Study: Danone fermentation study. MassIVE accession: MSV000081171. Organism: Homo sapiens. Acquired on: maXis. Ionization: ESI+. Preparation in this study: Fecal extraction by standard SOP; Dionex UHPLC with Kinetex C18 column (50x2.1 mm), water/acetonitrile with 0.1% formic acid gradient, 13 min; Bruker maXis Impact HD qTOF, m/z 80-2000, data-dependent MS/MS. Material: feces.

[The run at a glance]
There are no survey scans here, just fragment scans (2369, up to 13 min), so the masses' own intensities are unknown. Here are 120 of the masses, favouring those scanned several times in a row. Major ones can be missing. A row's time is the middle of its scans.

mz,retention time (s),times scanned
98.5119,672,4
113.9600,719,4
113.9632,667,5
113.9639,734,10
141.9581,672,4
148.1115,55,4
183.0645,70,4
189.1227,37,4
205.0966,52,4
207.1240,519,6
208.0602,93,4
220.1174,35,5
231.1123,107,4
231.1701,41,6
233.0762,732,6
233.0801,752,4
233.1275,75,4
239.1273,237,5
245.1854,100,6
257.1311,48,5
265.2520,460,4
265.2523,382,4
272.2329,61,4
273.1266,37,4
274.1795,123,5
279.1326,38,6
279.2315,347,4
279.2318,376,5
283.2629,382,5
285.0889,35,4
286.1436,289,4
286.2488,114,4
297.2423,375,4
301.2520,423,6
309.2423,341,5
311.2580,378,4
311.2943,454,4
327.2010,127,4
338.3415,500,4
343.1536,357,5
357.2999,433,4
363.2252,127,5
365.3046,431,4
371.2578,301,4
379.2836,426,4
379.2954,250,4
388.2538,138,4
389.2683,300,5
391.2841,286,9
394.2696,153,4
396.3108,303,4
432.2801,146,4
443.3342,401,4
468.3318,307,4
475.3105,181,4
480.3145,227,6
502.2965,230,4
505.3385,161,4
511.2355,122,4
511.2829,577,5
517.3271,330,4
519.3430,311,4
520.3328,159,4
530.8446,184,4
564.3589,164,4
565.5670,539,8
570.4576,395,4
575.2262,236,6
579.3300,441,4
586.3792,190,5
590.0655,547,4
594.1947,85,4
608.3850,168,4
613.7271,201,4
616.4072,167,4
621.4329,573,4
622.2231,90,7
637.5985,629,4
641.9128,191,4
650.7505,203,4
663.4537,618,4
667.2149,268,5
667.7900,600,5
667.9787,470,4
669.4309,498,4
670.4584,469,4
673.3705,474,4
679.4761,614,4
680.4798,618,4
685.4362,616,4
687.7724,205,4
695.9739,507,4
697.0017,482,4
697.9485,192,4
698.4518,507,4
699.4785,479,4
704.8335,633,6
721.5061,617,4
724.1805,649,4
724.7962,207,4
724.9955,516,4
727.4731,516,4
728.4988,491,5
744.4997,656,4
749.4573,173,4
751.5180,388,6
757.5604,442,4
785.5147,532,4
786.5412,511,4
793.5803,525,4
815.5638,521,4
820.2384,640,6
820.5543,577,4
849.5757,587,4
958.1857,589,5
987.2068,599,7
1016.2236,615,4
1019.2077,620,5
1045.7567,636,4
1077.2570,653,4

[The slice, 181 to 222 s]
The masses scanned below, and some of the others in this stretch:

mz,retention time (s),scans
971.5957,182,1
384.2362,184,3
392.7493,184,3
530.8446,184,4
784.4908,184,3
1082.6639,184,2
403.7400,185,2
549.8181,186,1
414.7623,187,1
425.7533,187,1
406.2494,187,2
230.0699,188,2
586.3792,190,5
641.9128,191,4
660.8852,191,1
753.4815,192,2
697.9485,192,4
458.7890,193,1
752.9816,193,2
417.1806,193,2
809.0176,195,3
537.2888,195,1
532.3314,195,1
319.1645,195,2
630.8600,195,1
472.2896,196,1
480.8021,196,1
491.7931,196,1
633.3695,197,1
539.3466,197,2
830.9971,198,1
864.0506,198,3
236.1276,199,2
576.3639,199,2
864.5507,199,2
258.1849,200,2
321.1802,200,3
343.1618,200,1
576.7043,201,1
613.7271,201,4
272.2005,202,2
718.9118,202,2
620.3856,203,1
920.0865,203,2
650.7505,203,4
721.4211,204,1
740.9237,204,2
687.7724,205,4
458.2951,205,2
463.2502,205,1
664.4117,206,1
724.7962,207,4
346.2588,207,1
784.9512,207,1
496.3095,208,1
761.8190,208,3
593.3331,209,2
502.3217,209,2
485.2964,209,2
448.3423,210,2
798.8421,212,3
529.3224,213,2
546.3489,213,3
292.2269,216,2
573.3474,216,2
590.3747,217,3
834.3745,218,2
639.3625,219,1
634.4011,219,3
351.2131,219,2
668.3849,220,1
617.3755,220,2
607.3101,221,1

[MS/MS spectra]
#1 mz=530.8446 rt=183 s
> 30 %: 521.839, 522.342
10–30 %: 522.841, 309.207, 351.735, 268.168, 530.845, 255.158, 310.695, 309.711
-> Unknown.

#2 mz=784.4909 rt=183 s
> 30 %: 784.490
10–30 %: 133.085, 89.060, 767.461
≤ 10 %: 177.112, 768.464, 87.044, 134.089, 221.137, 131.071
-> Losses from the precursor: NH3 to 767.461. Fragment formulas: 133.085 C6H13O3+, 89.060 C4H9O2+. Likely HO-PEG17-OH, OCCOCCOCCOCCOCCOCCOCCOCCOCCOCCOCCOCCOCCOCCOCCOCCOCCO (C34H70O18, [M+NH4]+). (p = 0.81). Class: Organooxygen compounds.
Candidates for C34H70O18 [M+NH4]+, with the chance of each: HO-PEG17-OH, OCCOCCOCCOCCOCCOCCOCCOCCOCCOCCOCCOCCOCCOCCOCCOCCOCCO: 0.81; none of these: 0.19

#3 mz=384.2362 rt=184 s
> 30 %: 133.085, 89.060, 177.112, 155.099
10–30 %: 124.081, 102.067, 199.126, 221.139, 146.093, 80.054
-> Ion formula probably C20H34NO6+. A better scan would help confirm this. (p = 0.84)

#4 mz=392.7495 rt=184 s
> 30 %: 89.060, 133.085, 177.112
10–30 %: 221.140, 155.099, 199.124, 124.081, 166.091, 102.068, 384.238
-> Fragments with one fitting formula: 133.085 C6H13O3+, 89.060 C4H9O2+. Often a marker: 133.085 (polyethylene glycol unit), 89.060 (polyethylene glycol unit); isomers are possible.

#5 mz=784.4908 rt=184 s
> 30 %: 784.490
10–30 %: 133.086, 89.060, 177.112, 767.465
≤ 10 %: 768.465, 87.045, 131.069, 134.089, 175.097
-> Losses from the precursor: NH3 to 767.465. Fragment formulas: 767.465 C34H71O18+, 177.112 C8H17O4+, 133.086 C6H13O3+, 89.060 C4H9O2+. Likely HO-PEG17-OH, OCCOCCOCCOCCOCCOCCOCCOCCOCCOCCOCCOCCOCCOCCOCCOCCOCCO (C34H70O18, [M+NH4]+). (p = 0.81). Class: Organooxygen compounds.
Candidates for C34H70O18 [M+NH4]+, with the chance of each: HO-PEG17-OH, OCCOCCOCCOCCOCCOCCOCCOCCOCCOCCOCCOCCOCCOCCOCCOCCOCCO: 0.81; none of these: 0.19

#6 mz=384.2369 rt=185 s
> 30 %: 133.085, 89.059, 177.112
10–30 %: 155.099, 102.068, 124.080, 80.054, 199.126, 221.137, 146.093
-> Ion formula probably C20H34NO6+. A better scan would help confirm this. (p = 0.84)

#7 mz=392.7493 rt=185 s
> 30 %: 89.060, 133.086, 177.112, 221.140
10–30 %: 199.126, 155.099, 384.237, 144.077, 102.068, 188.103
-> Fragments with one fitting formula: 133.086 C6H13O3+, 89.060 C4H9O2+. Often a marker: 133.086 (polyethylene glycol unit), 89.060 (polyethylene glycol unit); isomers are possible.

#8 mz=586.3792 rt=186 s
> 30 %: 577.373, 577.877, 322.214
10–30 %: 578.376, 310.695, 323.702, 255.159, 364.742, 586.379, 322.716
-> Not annotated.

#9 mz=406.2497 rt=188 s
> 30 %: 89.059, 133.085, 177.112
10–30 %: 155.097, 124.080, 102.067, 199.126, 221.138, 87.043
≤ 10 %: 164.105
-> Fragments with one fitting formula: 89.059 C4H9O2+, 87.043 C4H7O2+. Often a marker: 89.059 (polyethylene glycol unit); isomers are possible.

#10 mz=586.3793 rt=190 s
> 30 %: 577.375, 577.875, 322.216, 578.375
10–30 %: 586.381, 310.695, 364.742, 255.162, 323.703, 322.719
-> Unassigned.

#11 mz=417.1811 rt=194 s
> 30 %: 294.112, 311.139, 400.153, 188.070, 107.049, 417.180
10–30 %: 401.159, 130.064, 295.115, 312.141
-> Likely formula C25H24N2O4 ([M+H]+, ion C25H25N2O4+). (p = 0.93)

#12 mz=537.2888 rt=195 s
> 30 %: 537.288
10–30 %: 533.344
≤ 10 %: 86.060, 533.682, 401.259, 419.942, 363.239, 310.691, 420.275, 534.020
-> Ion formula probably C23H46NaO12+. Another ion of the same compound would help confirm this.

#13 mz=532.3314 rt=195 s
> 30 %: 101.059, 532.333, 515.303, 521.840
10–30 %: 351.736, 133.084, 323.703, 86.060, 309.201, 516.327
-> Losses from the precursor: NH3 to 515.303. Likely formula C23H46O12 ([M+NH4]+, ion C23H50NO12+). A better scan would help confirm this. (p = 0.89).
Candidates for C23H46O12 [M+NH4]+, with the chance of each: OCCOCCOCCOCCOCCOCCOCCOCCOCCOCCOCC1CO1: 0.13; CCC(=O)OCCOCCOCCOCCOCCOCCOCCOCCOCCOCCO (in silico): 0.10; CCOC(=O)CCOCCOCCOCCOCCOCCOCCOCCOCCOCCO: 0.04; none of these: 0.73

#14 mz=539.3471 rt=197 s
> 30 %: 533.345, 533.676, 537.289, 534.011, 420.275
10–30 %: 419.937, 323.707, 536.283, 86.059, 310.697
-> Fragments with one fitting formula: 86.059 C4H8NO+.

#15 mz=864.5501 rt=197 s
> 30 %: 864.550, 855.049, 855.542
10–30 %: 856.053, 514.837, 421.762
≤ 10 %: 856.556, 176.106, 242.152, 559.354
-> No annotation.

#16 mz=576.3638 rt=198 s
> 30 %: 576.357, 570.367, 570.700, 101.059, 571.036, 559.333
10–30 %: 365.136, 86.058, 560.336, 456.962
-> Unassigned.

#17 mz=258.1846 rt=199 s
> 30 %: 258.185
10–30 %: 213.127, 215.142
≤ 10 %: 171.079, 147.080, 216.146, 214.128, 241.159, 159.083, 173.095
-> Fragments: 215.142 C15H19O+, 213.127 C15H17O+, 171.079 C12H11O+, 147.080 C10H11O+. The ion is C17H24NO+. (p = 1.00) Class: Morphinans.

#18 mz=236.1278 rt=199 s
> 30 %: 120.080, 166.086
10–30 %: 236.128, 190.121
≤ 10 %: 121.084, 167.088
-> Peaks explained: 166.086 C9H12NO2+, 120.080 C8H10N+. Neutral formula C13H17NO3 ([M+H]+); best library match Phe-C4:0, SMILES CCCC(=O)NC(Cc1ccccc1)C(=O)O. No standard was run, so an isomer is possible.

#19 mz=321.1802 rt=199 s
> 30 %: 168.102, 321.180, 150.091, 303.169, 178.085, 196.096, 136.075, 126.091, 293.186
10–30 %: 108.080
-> Assigned ions: 303.169 C17H23N2O3+, 196.096 C10H14NO3+, 168.102 C9H14NO2+, 150.091 C9H12NO+. Likely formula C17H24N2O4 ([M+H]+, ion C17H25N2O4+). (p = 0.91)

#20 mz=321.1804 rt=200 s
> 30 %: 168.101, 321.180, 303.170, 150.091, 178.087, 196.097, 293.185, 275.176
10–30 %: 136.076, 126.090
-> Peaks explained: 303.170 C17H23N2O3+, 293.185 C16H25N2O3+, 275.176 C16H23N2O2+, 196.097 C10H14NO3+, 168.101 C9H14NO2+, 150.091 C9H12NO+. The ion is C17H25N2O4+. (p = 1.00)

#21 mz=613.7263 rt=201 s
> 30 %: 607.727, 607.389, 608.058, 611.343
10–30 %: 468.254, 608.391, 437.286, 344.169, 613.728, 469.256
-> No confident match or formula.

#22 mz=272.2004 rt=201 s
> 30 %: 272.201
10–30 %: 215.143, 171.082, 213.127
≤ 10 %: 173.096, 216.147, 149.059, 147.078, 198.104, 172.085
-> Losses from the precursor: C3H9N to 213.127. The ion is C18H26NO+.

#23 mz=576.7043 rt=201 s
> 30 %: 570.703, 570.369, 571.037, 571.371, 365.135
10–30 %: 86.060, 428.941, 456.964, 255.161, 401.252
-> Fragments with one fitting formula: 86.060 C4H8NO+.

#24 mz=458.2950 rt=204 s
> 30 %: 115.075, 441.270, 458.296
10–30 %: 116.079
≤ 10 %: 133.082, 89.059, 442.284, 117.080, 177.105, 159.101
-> Fragments with one fitting formula: 115.075 C6H11O2+, 89.059 C4H9O2+.

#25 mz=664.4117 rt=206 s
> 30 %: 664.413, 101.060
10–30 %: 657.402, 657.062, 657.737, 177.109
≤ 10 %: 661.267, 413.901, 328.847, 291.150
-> Fragments with one fitting formula: 101.060 C5H9O2+.

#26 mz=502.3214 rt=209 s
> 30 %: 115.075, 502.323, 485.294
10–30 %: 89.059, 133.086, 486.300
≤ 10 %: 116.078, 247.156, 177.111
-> Losses from the precursor: NH3 to 485.294. Fragments: 485.294 C22H45O11+, 133.086 C6H13O3+, 115.075 C6H11O2+, 89.059 C4H9O2+. [M+NH4]+ of C22H44O11; a weak lead is CCCC(=O)OCCOCCOCCOCCOCCOCCOCCOCCOCCO or something close to it. (p = 0.50).
Candidates for C22H44O11 [M+NH4]+, with the chance of each: CCCC(=O)OCCOCCOCCOCCOCCOCCOCCOCCOCCO: 0.41; C=COCCOCCOCCOCCOCCOCCOCCOCCOCCOCCO: 0.04; CC(C)C(=O)OCCOCCOCCOCCOCCOCCOCCOCCOCCO (in silico): 0.04; none of these: 0.51

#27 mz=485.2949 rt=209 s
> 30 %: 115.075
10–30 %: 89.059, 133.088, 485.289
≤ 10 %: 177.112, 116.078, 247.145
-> Appears at about the same time as scan 26, and the two masses fit one molecule, C22H44O11, as [M+NH4]+ there and [M+H]+ here. The ion is then C22H45O11+.
Candidates for C22H46O12 [M+H-H2O]+, with the chance of each: undecaethylene glycol, OCCOCCOCCOCCOCCOCCOCCOCCOCCOCCOCCO: 0.23; none of these: 0.77

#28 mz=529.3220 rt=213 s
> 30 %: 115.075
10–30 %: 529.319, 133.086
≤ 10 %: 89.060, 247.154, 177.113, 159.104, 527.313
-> Fragments with one fitting formula: 115.075 C6H11O2+, 89.060 C4H9O2+.

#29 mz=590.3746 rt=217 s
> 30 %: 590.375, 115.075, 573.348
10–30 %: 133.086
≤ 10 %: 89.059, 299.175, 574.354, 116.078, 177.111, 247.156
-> The ion is C26H56NO13+. Another ion of the same compound would help confirm this. (p = 0.91)

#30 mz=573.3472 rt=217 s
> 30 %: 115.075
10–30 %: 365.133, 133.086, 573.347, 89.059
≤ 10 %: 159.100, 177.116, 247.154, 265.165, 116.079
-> Fragments: 133.086 C6H13O3+, 115.075 C6H11O2+. The ion is C26H53O13+. (p = 0.96)

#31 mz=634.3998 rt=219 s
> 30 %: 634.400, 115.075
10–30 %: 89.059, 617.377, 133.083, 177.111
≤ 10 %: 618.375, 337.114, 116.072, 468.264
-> Assigned ions: 115.075 C6H11O2+, 89.059 C4H9O2+. The ion is C28H60NO14+. (p = 0.96)

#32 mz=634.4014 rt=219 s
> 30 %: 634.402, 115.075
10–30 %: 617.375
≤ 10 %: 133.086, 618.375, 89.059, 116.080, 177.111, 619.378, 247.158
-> Assigned product ions: 617.375 C28H57O14+, 177.111 C8H17O4+, 133.086 C6H13O3+, 115.075 C6H11O2+, 89.059 C4H9O2+. Likely formula C28H56O14 ([M+NH4]+, ion C28H60NO14+). (p = 0.96).
Candidates for C28H56O14 [M+NH4]+, with the chance of each: CCCC(=O)OCCOCCOCCOCCOCCOCCOCCOCCOCCOCCOCCOCCO: 0.48; CC(C)C(=O)OCCOCCOCCOCCOCCOCCOCCOCCOCCOCCOCCOCCO (in silico): 0.04; none of these: 0.48

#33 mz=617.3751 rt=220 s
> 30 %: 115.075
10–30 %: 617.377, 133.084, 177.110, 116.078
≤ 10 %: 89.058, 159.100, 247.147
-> Comes out with scan 32, and together they fit one molecule, C28H56O14, as [M+NH4]+ there and [M+H]+ here. So this ion is probably C28H57O14+.

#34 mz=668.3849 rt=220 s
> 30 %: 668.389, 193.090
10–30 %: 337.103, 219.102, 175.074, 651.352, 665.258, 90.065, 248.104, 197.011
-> Not annotated.

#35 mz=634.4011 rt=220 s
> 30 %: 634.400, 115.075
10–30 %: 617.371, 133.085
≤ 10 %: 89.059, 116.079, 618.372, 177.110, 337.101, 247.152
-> The ion is C28H60NO14+. A better scan would help confirm this. (p = 0.94)

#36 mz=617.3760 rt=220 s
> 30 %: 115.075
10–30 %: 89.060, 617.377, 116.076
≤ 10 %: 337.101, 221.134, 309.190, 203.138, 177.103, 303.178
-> Appears at about the same time as scan 32, and together they fit one molecule, C28H56O14, as [M+NH4]+ there and [M+H]+ here. The ion is then C28H57O14+.

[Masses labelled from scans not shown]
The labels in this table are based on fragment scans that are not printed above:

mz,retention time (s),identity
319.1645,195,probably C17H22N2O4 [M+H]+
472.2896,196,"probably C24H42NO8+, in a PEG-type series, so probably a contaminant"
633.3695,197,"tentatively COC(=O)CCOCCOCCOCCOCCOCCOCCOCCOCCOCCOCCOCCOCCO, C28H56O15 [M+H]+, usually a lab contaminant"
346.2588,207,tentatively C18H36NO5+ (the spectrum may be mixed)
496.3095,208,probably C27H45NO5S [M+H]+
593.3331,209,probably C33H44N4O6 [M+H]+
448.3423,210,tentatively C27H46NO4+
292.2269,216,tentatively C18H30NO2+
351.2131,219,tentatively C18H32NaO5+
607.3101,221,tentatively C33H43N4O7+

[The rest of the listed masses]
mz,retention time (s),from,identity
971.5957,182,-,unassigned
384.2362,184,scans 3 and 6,"tentatively C20H34NO6+, in a PEG-type series, so probably a contaminant"
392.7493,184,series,"probably an ethoxylated polymer, one of a series 44.026 Da apart in neutral mass"
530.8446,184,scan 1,unassigned
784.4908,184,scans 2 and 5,"likely HO-PEG17-OH, C34H70O18 [M+NH4]+, usually a lab contaminant"
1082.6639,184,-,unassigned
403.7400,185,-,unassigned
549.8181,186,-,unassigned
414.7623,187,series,"probably an ethoxylated polymer, one of a series 44.026 Da apart in neutral mass"
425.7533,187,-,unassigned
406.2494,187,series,"probably an ethoxylated polymer, one of a series 44.026 Da apart in neutral mass"
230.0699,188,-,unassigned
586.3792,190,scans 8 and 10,unassigned
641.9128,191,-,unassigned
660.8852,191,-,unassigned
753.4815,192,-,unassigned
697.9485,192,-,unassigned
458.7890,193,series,"probably an ethoxylated polymer, one of a series 44.026 Da apart in neutral mass"
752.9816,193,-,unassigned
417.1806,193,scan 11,probably C25H24N2O4 [M+H]+
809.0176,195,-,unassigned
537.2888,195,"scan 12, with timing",probably [M+Na]+ of the molecule that gives 532.3314 (C23H46O12)
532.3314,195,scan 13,probably C23H46O12 [M+NH4]+
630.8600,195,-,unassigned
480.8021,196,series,"probably an ethoxylated polymer, one of a series 44.026 Da apart in neutral mass"
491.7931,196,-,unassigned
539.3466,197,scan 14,unassigned
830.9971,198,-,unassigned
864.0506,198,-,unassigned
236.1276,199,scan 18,"putatively Phe-C4:0, C13H17NO3 [M+H]+"
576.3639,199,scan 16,unassigned
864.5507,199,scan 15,unassigned
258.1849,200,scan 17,C17H24NO+
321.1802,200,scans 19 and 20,probably C17H24N2O4 [M+H]+
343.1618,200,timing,probably [M+Na]+ of the molecule that gives 321.1802 (C17H24N2O4)
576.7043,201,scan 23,unassigned
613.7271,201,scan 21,unassigned
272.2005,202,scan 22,probably C18H26NO+
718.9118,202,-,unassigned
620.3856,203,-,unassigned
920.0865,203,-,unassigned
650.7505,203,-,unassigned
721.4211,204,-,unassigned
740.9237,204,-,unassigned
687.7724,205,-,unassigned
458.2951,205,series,"probably an ethoxylated polymer, one of a series 44.026 Da apart in neutral mass"
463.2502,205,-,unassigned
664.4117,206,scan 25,unassigned
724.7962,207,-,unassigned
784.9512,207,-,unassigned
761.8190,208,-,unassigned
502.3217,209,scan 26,"tentatively CCCC(=O)OCCOCCOCCOCCOCCOCCOCCOCCOCCO or an isomer, C22H44O11 [M+NH4]+, usually a lab contaminant"
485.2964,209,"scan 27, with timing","probably [M+H]+ of the molecule that gives 502.3217 (tentatively CCCC(=O)OCCOCCOCCOCCOCCOCCOCCOCCOCCO or an isomer), usually a lab contaminant"
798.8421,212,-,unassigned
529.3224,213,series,"probably an ethoxylated polymer, one of a series 44.026 Da apart in neutral mass"
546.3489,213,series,"probably an ethoxylated polymer, one of a series 44.026 Da apart in neutral mass"
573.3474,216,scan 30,"C26H53O13+, in a PEG-type series, so probably a contaminant"
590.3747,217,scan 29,"probably C26H56NO13+, in a PEG-type series, so probably a contaminant"
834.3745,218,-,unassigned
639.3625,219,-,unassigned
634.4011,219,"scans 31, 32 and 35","probably C28H56O14 [M+NH4]+, in a PEG-type series, so probably a contaminant"
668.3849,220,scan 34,unassigned
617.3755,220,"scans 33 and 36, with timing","probably [M+H]+ of the molecule that gives 634.4011 (C28H56O14), in a PEG-type series, so probably a contaminant"

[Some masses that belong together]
- At 195 s, 2 masses probably come from one molecule, C23H46O12: 532.3314 [M+NH4]+ and 537.2888 [M+Na]+.
- At 200 s, 2 masses probably come from one molecule, C17H24N2O4: 321.1802 [M+H]+ and 343.1618 [M+Na]+.
- At 209 s, 2 masses probably come from one molecule, tentatively CCCC(=O)OCCOCCOCCOCCOCCOCCOCCOCCOCCO or an isomer (C22H44O11), usually a lab contaminant: 502.3217 [M+NH4]+ and 485.2964 [M+H]+.
- At 219 s, 2 masses probably come from one molecule, C28H56O14, in a PEG-type series, so probably a contaminant: 634.4011 [M+NH4]+ and 617.3755 [M+H]+.